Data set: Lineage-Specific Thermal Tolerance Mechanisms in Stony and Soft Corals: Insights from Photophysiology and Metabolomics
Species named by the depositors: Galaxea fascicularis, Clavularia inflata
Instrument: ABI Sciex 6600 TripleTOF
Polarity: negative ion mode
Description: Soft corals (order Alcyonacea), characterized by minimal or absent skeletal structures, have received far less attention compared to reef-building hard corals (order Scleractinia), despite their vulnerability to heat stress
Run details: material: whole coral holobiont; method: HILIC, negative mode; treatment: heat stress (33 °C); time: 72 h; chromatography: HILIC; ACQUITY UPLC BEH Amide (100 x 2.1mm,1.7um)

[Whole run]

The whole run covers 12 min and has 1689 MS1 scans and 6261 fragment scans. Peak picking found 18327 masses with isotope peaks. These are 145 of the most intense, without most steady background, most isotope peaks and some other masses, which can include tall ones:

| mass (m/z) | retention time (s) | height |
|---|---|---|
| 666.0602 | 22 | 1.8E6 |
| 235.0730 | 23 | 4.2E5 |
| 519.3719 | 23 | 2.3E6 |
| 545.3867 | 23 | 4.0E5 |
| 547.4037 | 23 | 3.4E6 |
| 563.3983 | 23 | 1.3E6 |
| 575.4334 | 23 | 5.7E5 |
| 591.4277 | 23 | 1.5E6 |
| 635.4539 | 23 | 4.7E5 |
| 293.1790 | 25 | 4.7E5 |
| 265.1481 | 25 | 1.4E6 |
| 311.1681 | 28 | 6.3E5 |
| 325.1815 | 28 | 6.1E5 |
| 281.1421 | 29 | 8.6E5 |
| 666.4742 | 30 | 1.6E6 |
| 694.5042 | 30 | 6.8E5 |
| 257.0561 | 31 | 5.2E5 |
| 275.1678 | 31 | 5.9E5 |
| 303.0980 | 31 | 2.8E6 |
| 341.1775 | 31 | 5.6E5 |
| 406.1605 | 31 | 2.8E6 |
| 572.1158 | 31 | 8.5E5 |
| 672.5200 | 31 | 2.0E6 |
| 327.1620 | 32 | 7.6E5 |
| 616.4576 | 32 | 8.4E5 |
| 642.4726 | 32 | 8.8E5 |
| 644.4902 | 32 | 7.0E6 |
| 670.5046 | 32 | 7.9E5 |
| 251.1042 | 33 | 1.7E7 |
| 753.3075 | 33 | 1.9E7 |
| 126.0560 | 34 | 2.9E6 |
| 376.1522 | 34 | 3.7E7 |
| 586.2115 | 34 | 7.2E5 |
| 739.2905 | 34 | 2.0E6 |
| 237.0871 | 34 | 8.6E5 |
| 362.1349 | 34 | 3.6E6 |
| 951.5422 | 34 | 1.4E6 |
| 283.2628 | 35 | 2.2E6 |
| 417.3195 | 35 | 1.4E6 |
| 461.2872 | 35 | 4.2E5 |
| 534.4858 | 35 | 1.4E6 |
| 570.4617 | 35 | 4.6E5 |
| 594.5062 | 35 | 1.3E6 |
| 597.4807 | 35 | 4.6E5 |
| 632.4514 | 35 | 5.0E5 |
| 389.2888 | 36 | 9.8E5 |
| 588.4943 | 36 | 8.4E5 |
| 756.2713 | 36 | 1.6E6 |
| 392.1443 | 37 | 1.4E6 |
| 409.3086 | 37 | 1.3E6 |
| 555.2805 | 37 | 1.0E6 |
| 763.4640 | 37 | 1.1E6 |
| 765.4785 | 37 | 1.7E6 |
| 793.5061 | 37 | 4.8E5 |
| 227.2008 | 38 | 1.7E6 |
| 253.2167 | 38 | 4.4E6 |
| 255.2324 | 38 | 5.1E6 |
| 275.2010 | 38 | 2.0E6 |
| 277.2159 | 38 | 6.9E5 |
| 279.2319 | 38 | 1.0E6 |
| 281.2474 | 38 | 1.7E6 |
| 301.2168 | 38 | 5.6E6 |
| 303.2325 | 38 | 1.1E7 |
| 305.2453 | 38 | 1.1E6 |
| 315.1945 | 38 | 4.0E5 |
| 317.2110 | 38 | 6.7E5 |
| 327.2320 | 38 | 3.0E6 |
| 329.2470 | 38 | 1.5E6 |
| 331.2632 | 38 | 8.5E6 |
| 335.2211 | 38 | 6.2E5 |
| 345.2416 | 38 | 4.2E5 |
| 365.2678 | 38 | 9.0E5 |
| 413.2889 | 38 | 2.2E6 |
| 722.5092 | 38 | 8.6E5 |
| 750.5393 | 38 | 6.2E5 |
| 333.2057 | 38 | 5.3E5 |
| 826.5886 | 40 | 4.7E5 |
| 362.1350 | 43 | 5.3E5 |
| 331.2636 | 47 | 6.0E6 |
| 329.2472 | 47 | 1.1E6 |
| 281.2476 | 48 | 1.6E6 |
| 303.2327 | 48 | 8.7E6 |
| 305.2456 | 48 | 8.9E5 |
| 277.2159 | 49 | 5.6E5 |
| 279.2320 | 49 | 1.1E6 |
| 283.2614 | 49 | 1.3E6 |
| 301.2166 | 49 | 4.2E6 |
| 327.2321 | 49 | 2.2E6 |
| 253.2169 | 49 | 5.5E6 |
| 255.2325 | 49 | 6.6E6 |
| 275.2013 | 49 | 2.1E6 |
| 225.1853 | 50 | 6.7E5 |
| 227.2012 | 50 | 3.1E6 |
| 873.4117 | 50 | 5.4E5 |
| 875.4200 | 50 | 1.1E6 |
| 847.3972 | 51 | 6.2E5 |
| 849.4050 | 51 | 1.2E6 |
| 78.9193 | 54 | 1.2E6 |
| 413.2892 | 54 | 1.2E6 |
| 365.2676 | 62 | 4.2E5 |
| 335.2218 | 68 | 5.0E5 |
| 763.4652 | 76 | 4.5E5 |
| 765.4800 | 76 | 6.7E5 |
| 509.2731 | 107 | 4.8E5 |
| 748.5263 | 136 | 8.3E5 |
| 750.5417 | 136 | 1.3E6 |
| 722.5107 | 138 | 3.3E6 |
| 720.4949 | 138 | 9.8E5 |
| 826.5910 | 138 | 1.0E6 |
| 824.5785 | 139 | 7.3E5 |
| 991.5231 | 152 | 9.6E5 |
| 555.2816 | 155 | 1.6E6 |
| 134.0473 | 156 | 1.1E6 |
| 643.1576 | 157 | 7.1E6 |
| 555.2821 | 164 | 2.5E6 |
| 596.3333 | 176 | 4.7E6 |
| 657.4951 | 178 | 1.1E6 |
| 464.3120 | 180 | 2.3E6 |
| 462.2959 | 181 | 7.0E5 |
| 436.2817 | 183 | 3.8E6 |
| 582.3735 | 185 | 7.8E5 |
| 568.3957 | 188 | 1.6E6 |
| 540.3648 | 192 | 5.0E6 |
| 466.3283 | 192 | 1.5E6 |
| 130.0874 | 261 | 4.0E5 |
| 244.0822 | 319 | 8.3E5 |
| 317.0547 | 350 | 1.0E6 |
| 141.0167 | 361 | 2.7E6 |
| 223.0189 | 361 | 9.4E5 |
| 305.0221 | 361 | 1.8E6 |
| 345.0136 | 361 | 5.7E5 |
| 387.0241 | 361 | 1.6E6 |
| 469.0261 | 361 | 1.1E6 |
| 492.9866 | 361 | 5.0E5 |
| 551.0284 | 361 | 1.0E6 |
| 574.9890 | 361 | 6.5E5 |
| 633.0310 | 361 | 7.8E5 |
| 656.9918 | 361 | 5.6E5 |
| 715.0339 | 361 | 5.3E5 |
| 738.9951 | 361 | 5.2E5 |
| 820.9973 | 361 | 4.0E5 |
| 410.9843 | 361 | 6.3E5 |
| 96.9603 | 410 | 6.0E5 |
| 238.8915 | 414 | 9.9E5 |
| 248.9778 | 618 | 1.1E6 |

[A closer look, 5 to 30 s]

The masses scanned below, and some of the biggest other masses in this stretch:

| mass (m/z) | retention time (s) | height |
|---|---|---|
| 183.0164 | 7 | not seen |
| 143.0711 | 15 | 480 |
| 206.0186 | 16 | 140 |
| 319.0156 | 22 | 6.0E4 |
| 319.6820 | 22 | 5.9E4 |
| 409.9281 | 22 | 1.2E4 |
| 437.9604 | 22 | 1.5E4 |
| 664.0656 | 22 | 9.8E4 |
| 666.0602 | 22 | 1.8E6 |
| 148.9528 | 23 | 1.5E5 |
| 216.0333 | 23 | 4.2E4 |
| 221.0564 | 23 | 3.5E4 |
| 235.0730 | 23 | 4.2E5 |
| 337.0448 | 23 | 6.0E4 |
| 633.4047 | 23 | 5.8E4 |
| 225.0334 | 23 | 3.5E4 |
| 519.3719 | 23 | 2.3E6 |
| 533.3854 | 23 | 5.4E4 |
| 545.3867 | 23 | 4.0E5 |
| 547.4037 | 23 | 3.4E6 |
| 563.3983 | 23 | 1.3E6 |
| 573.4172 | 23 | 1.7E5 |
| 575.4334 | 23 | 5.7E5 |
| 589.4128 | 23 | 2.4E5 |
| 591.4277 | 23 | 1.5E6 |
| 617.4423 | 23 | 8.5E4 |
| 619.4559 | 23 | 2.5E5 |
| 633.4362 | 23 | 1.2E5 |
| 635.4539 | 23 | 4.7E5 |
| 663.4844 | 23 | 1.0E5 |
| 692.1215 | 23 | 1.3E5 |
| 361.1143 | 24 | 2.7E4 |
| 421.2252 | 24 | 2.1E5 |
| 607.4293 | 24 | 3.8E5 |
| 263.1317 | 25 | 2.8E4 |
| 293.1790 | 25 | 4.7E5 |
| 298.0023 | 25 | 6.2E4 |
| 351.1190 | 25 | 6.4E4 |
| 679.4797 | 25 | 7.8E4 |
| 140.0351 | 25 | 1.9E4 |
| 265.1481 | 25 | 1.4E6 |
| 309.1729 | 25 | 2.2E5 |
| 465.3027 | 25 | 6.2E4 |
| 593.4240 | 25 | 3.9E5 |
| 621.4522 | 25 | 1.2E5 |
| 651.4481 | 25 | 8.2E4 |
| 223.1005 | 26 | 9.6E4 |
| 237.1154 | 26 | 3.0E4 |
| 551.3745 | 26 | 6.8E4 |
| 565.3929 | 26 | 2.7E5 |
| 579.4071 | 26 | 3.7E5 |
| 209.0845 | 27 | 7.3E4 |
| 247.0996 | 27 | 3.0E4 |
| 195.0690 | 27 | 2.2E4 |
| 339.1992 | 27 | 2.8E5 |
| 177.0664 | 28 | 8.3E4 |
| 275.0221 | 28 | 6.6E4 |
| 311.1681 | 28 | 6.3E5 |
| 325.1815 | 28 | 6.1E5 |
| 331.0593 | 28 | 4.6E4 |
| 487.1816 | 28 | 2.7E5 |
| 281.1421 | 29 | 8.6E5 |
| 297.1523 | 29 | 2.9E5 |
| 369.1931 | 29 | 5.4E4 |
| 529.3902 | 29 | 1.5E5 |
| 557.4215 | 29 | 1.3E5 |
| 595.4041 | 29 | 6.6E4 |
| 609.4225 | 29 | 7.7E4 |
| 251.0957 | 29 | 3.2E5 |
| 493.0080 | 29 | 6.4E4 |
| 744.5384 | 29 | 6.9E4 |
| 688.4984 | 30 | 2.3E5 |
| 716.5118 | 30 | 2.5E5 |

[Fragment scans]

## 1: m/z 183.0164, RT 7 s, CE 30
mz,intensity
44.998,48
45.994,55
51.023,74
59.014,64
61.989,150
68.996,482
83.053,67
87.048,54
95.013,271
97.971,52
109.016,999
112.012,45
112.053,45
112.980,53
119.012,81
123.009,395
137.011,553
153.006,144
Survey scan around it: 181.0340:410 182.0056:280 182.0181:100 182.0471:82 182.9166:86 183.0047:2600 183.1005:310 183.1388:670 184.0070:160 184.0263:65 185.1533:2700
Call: Neutral losses: CH2O to 153.006, CH2O2 to 137.011, C2H2O3 to 109.016. By mass alone: 59.014 C2H3O2-, 51.023 C4H3-.

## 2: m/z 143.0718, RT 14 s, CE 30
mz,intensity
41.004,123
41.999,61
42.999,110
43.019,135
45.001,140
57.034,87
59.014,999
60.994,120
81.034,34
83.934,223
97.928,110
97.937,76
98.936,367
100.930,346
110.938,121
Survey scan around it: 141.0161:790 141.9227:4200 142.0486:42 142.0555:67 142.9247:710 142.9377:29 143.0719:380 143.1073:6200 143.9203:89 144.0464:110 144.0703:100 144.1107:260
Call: Tentative composition C7H11O3-. Some main peaks are unassigned, so the spectrum may be mixed. The spectrum may be mixed.

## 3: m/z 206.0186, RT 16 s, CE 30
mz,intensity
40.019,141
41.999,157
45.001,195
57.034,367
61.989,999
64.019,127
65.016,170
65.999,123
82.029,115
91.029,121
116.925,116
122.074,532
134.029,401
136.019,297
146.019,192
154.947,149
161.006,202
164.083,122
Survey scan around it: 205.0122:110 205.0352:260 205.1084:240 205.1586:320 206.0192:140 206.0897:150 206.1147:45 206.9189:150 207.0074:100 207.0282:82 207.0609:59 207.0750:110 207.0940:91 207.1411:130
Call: By mass alone: 82.029 C4H4NO-, 40.019 C2H2N-. The spectrum may be mixed.

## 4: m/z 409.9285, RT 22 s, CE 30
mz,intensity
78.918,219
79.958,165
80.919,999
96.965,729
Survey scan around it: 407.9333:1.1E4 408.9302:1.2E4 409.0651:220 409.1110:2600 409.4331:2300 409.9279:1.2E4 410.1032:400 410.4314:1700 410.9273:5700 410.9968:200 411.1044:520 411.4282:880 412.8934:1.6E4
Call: Reads as inorganic or metal-containing ion. This scan alone may not settle the call. Confidence 0.76.

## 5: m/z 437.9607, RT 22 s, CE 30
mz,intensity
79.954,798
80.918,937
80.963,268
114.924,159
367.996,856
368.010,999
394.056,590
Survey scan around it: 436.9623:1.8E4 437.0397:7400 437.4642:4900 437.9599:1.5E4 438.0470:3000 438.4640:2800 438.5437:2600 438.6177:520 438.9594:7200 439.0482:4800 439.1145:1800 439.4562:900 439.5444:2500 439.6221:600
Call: Reads as inorganic or metal-containing ion. This scan alone may not settle the call. Confidence 0.76.

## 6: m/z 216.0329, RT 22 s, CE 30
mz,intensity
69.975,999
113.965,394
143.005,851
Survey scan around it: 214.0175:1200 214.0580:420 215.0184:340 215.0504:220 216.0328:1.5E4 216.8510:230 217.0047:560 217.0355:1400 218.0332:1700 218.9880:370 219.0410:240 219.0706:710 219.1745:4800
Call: Neutral losses: C6H10O4 to 69.975. Tentative composition C8H10NO4S-. Confidence 0.68.

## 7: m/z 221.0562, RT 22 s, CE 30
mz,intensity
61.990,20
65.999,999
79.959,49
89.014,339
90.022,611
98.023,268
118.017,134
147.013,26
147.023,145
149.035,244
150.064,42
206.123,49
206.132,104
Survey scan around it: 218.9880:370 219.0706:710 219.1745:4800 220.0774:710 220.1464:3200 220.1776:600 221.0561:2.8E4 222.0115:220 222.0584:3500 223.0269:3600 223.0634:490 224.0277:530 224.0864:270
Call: Ion C10H9N2O4-, likely [M-H]- of C10H10N2O4; structure open. Confidence 0.98. Likely class: Carboxylic acids and derivatives.
Structure candidates for C10H10N2O4 [M-H]-, most likely first:
- CCOC(=O)C(C#N)=CC(C#N)C(=O)OC (in silico), p=14%
- dimethyl 2-(dicyanomethylidene)pentanedioate, COC(=O)CCC(C(=O)OC)=C(C#N)C#N, p=3%
- other, p=83%

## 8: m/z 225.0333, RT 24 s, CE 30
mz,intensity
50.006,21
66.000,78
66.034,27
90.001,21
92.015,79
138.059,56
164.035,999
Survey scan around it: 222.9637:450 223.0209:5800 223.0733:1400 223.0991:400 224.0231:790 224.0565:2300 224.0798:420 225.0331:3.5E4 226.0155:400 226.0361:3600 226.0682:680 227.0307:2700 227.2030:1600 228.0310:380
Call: Tentative composition C9H9N2O3S-. Confidence 0.53.
Structure candidates for C9H10N2O3S [M-H]-, most likely first:
- N-(2-amino-2-sulfanylideneethyl)-2,6-dihydroxybenzamide, NC(=S)CNC(=O)c1c(O)cccc1O, p=7%
- N-(2-amino-2-sulfanylideneethyl)-2,5-dihydroxybenzamide, NC(=S)CNC(=O)c1cc(O)ccc1O, p=4%
- other, p=89%

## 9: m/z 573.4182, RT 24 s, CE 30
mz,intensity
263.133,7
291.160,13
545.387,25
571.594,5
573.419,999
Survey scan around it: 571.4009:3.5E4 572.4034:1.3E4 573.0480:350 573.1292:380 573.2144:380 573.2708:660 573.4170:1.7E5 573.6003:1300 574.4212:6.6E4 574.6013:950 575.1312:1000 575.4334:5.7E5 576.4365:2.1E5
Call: Neutral losses: C2H4 to 545.387. Tentative composition C32H61O6S-. Confidence 0.54.

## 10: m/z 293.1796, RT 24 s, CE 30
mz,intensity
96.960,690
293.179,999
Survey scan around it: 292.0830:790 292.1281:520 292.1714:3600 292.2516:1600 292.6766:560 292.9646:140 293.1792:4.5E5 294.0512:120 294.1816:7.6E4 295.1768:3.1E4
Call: Ion C14H29O4S-, likely [M-H]- of C14H30O4S; structure open. Confidence 0.98.

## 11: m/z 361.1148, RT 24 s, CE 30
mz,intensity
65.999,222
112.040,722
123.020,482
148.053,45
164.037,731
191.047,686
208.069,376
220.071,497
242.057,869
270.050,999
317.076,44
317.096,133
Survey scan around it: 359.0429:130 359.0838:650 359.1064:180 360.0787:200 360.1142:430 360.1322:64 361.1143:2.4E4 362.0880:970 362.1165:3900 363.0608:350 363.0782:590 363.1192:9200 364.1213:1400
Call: By mass alone: 123.020 C5H3N2O2-, 112.040 C5H6NO2-. Candidate ion formulas, none certain: C14H22N2O7P- 0.22.

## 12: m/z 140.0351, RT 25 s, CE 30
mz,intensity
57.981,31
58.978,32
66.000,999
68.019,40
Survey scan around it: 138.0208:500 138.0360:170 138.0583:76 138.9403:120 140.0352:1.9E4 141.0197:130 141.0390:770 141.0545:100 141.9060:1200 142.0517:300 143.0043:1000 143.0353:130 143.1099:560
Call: The ion is C6H6NO3-. This scan alone may not settle the call.

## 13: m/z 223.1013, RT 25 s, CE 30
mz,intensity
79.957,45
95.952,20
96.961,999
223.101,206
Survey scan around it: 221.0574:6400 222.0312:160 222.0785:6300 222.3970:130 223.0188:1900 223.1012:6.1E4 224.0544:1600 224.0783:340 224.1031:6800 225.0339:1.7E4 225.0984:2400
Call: Ion C9H19O4S-, likely [M-H]- of C9H20O4S; structure open. Confidence 0.99. Likely class: Organic sulfuric acids and derivatives.
Structure candidates for C9H20O4S [M-H]-, most likely first:
- Monononyl sulfate, CCCCCCCCCOS(=O)(=O)O, p=11%
- 7-methyloctyl hydrogen sulfate, CC(C)CCCCCCOS(=O)(=O)O, p=3%
- 3-methyloctyl hydrogen sulfate, CCCCCC(C)CCOS(=O)(=O)O, p=3%
- other, p=83%

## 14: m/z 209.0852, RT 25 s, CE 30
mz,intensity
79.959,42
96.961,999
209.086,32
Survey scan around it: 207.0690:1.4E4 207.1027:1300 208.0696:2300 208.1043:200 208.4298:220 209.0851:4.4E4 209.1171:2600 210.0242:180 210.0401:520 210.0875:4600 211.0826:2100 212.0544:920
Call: Reads as inorganic or metal-containing ion. Confidence 0.80.

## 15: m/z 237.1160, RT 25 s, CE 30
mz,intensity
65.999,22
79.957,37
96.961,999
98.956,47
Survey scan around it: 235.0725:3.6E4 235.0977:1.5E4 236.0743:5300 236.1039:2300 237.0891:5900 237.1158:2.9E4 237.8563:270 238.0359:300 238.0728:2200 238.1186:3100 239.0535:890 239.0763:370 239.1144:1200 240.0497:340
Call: Tentative composition C10H21O4S-. Another ion of the same compound would help confirm this.

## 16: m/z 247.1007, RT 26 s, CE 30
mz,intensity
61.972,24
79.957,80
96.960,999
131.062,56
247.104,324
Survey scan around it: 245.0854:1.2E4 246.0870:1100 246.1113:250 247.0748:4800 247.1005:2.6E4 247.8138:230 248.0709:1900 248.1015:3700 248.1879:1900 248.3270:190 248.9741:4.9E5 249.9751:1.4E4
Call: Candidate ion formulas, none certain: C11H19O4S- 0.33.

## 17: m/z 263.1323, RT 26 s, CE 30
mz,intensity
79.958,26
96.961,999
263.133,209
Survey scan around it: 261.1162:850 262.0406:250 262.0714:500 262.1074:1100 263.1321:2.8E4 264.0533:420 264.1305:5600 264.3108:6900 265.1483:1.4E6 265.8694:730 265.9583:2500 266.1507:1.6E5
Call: Comes out with scan 9, which has this ion among its fragments, so it may be a piece broken off in the ion source. Without that clue: Tentative composition C12H23O4S-. Another ion of the same compound would help confirm this. Confidence 0.76.

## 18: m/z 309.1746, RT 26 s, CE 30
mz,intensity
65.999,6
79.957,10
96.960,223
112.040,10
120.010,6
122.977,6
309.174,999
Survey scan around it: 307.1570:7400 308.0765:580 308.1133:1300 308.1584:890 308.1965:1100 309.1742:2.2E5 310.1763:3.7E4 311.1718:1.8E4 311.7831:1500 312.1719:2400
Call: Likely C12-ae1s (tentative), CCCCCCCCCCCCOCCOS(=O)(=O)O or a close isomer (C14H30O5S, [M-H]-). Confidence 0.81. Likely class: Organic sulfuric acids and derivatives.

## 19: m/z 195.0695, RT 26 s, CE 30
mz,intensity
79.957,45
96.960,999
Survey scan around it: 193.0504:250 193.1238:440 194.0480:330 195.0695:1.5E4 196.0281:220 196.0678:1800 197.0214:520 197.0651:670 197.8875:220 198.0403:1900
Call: Ion C7H15O4S-, likely [M-H]- of C7H16O4S; structure open. Confidence 0.86. Likely class: Organic sulfuric acids and derivatives.
Structure candidates for C7H16O4S [M-H]-, most likely first:
- heptyl hydrogen sulfate, CCCCCCCOS(=O)(=O)O, p=6%
- [(2S)-5-methylhexan-2-yl] hydrogen sulfate, CC(C)CCC(C)OS(=O)(=O)O, p=5%
- other, p=89%

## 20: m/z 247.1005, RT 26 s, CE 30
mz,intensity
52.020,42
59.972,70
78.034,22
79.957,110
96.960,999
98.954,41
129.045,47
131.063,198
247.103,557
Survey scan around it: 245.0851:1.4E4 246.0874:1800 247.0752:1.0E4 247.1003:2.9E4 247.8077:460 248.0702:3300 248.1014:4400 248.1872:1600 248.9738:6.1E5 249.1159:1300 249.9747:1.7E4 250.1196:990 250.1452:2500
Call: Candidate ion formulas, none certain: C11H19O4S- 0.09.

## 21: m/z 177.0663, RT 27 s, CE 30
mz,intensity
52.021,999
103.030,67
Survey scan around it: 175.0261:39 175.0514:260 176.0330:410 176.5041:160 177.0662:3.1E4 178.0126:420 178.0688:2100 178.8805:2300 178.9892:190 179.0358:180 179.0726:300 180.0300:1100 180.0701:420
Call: Tentative composition C9H9N2O2-. Another ion of the same compound would help confirm this. Some main peaks are unassigned, so the spectrum may be mixed.

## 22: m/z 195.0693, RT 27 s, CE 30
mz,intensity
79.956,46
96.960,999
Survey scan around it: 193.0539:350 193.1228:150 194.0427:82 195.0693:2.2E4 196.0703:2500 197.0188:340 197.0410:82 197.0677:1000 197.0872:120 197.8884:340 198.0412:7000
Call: Ion C7H15O4S-, likely [M-H]- of C7H16O4S; structure open. Confidence 0.86. Likely class: Organic sulfuric acids and derivatives.
Structure candidates for C7H16O4S [M-H]-, most likely first:
- heptyl hydrogen sulfate, CCCCCCCOS(=O)(=O)O, p=6%
- [(2S)-5-methylhexan-2-yl] hydrogen sulfate, CC(C)CCC(C)OS(=O)(=O)O, p=5%
- other, p=89%

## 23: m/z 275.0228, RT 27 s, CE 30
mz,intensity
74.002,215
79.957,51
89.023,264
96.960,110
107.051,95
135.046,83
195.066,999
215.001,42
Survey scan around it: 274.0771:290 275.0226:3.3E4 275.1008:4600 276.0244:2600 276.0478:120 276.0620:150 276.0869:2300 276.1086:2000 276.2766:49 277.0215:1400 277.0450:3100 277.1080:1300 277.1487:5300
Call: Ion C10H11O7S-, likely [M-H]- of C10H12O7S; structure open. Confidence 0.99.
Structure candidates for C10H12O7S [M-H]-, most likely first:
- COC(=O)C(O)Cc1ccc(OS(=O)(=O)O)cc1 (in silico), p=16%
- other, p=84%

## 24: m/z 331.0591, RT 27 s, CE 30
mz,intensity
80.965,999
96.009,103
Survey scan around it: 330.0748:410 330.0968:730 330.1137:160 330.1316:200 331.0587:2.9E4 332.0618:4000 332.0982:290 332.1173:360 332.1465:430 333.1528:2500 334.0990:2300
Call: Tentative composition C12H15N2O7S-. Confidence 0.68.

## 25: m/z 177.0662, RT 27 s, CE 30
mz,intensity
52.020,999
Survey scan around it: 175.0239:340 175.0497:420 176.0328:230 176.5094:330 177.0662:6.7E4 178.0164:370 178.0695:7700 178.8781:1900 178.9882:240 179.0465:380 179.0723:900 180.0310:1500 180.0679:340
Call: Tentative composition C9H9N2O2-. Confidence 0.68.

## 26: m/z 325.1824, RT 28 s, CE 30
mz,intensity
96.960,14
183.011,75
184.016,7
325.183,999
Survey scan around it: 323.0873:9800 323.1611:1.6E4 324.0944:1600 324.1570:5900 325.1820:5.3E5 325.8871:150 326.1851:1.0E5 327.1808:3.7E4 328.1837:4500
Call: [M-H]- of C18H30O3S; a weak lead is Dodecylbenzenesulfonic acid, CCCCCCCCCCCCc1ccc(S(=O)(=O)O)cc1 or something close to it. Confidence 0.62.
Structure candidates for C18H30O3S [M-H]-, most likely first:
- Dodecylbenzenesulfonic acid, CCCCCCCCCCCCc1ccc(S(=O)(=O)O)cc1, p=42%
- 4-dodecan-3-ylbenzenesulfonic acid, CCCCCCCCCC(CC)c1ccc(S(=O)(=O)O)cc1, p=9%
- other, p=49%

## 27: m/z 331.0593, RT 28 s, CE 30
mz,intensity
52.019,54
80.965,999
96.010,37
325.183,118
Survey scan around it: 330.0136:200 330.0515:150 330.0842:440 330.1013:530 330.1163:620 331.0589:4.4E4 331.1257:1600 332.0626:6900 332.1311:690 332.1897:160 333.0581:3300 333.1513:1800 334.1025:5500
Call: Tentative composition C12H15N2O7S-. Confidence 0.68.

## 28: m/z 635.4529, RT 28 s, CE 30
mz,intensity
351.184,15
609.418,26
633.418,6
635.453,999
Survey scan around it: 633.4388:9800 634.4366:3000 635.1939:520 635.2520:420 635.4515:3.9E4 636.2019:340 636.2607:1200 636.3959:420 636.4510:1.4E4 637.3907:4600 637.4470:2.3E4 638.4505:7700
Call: Tentative composition C37H63O8-. Another ion of the same compound would help confirm this.

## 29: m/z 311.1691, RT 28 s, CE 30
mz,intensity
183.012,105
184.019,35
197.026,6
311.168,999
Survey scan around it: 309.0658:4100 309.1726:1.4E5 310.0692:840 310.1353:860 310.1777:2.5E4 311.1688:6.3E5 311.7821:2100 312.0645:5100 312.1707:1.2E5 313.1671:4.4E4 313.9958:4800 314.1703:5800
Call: Ion C17H27O3S-, likely [M-H]- of C17H28O3S; structure open. Confidence 0.99. Likely class: Benzene and substituted derivatives.
Structure candidates for C17H28O3S [M-H]-, most likely first:
- 4-undecan-3-ylbenzenesulfonic acid, CCCCCCCCC(CC)c1ccc(S(=O)(=O)O)cc1, p=13%
- 4-undecan-6-ylbenzenesulfonic acid, CCCCCC(CCCCC)c1ccc(S(=O)(=O)O)cc1, p=11%
- C11-LAS, CCCCCCC(CCCC)c1ccc(S(=O)(=O)O)cc1, p=7%
- 4-undecan-2-ylbenzenesulfonic acid, CCCCCCCCCC(C)c1ccc(S(=O)(=O)O)cc1, p=7%
- other, p=62%

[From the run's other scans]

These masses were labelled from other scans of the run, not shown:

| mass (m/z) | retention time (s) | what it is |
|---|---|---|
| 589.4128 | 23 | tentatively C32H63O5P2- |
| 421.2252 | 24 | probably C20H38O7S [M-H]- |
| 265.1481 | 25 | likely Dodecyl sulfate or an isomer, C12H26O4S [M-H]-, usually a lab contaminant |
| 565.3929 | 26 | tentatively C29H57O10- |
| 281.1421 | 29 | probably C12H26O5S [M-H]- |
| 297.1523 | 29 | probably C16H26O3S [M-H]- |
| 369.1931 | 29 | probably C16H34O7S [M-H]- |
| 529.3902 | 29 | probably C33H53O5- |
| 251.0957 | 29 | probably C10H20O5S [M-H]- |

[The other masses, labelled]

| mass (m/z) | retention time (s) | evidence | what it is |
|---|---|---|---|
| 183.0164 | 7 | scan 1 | no label |
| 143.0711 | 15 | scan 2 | tentatively C7H11O3- (the spectrum may be mixed) |
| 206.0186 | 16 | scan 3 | no label |
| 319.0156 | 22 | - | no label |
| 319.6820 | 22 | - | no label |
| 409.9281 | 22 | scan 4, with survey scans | probably an isotope peak of 407.9334 |
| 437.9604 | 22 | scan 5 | probably an inorganic or metal-containing ion |
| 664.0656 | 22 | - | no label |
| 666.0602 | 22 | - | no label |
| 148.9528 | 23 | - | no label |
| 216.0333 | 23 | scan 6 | tentatively C8H10NO4S- |
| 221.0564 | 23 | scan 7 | probably C10H10N2O4 [M-H]- |
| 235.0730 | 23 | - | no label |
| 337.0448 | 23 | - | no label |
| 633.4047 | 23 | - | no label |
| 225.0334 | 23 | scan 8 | tentatively C9H9N2O3S- |
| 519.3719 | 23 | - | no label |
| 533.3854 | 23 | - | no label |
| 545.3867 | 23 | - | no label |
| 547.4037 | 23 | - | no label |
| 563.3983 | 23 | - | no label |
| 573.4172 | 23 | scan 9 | tentatively C32H61O6S- |
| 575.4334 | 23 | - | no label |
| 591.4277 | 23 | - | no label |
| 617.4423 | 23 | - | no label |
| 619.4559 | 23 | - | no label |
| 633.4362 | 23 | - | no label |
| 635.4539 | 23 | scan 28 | tentatively C37H63O8- |
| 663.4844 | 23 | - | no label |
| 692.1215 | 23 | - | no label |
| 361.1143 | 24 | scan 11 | no label |
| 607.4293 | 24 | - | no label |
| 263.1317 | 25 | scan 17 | tentatively C12H23O4S- |
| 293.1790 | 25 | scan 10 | probably C14H30O4S [M-H]- |
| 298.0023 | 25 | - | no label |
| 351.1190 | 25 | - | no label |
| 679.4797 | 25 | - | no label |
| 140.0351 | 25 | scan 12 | probably C6H6NO3- |
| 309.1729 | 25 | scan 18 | likely C12-ae1s (tentative) or an isomer, C14H30O5S [M-H]-, usually a lab contaminant |
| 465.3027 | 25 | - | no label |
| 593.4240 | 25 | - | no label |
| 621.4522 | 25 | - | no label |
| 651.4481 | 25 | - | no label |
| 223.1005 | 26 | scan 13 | probably C9H20O4S [M-H]- |
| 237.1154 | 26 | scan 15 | tentatively C10H21O4S- |
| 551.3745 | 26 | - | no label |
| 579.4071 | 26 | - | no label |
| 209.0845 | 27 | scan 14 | probably an inorganic or metal-containing ion |
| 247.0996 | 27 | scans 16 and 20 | no label |
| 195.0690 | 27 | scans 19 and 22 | probably C7H16O4S [M-H]- |
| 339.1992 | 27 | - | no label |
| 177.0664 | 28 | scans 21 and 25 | tentatively C9H9N2O2- (the spectrum may be mixed) |
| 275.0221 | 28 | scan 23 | probably C10H12O7S [M-H]- |
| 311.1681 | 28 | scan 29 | probably C17H28O3S [M-H]- |
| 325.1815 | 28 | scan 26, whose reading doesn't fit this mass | no label |
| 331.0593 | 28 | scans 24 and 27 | tentatively C12H15N2O7S- |
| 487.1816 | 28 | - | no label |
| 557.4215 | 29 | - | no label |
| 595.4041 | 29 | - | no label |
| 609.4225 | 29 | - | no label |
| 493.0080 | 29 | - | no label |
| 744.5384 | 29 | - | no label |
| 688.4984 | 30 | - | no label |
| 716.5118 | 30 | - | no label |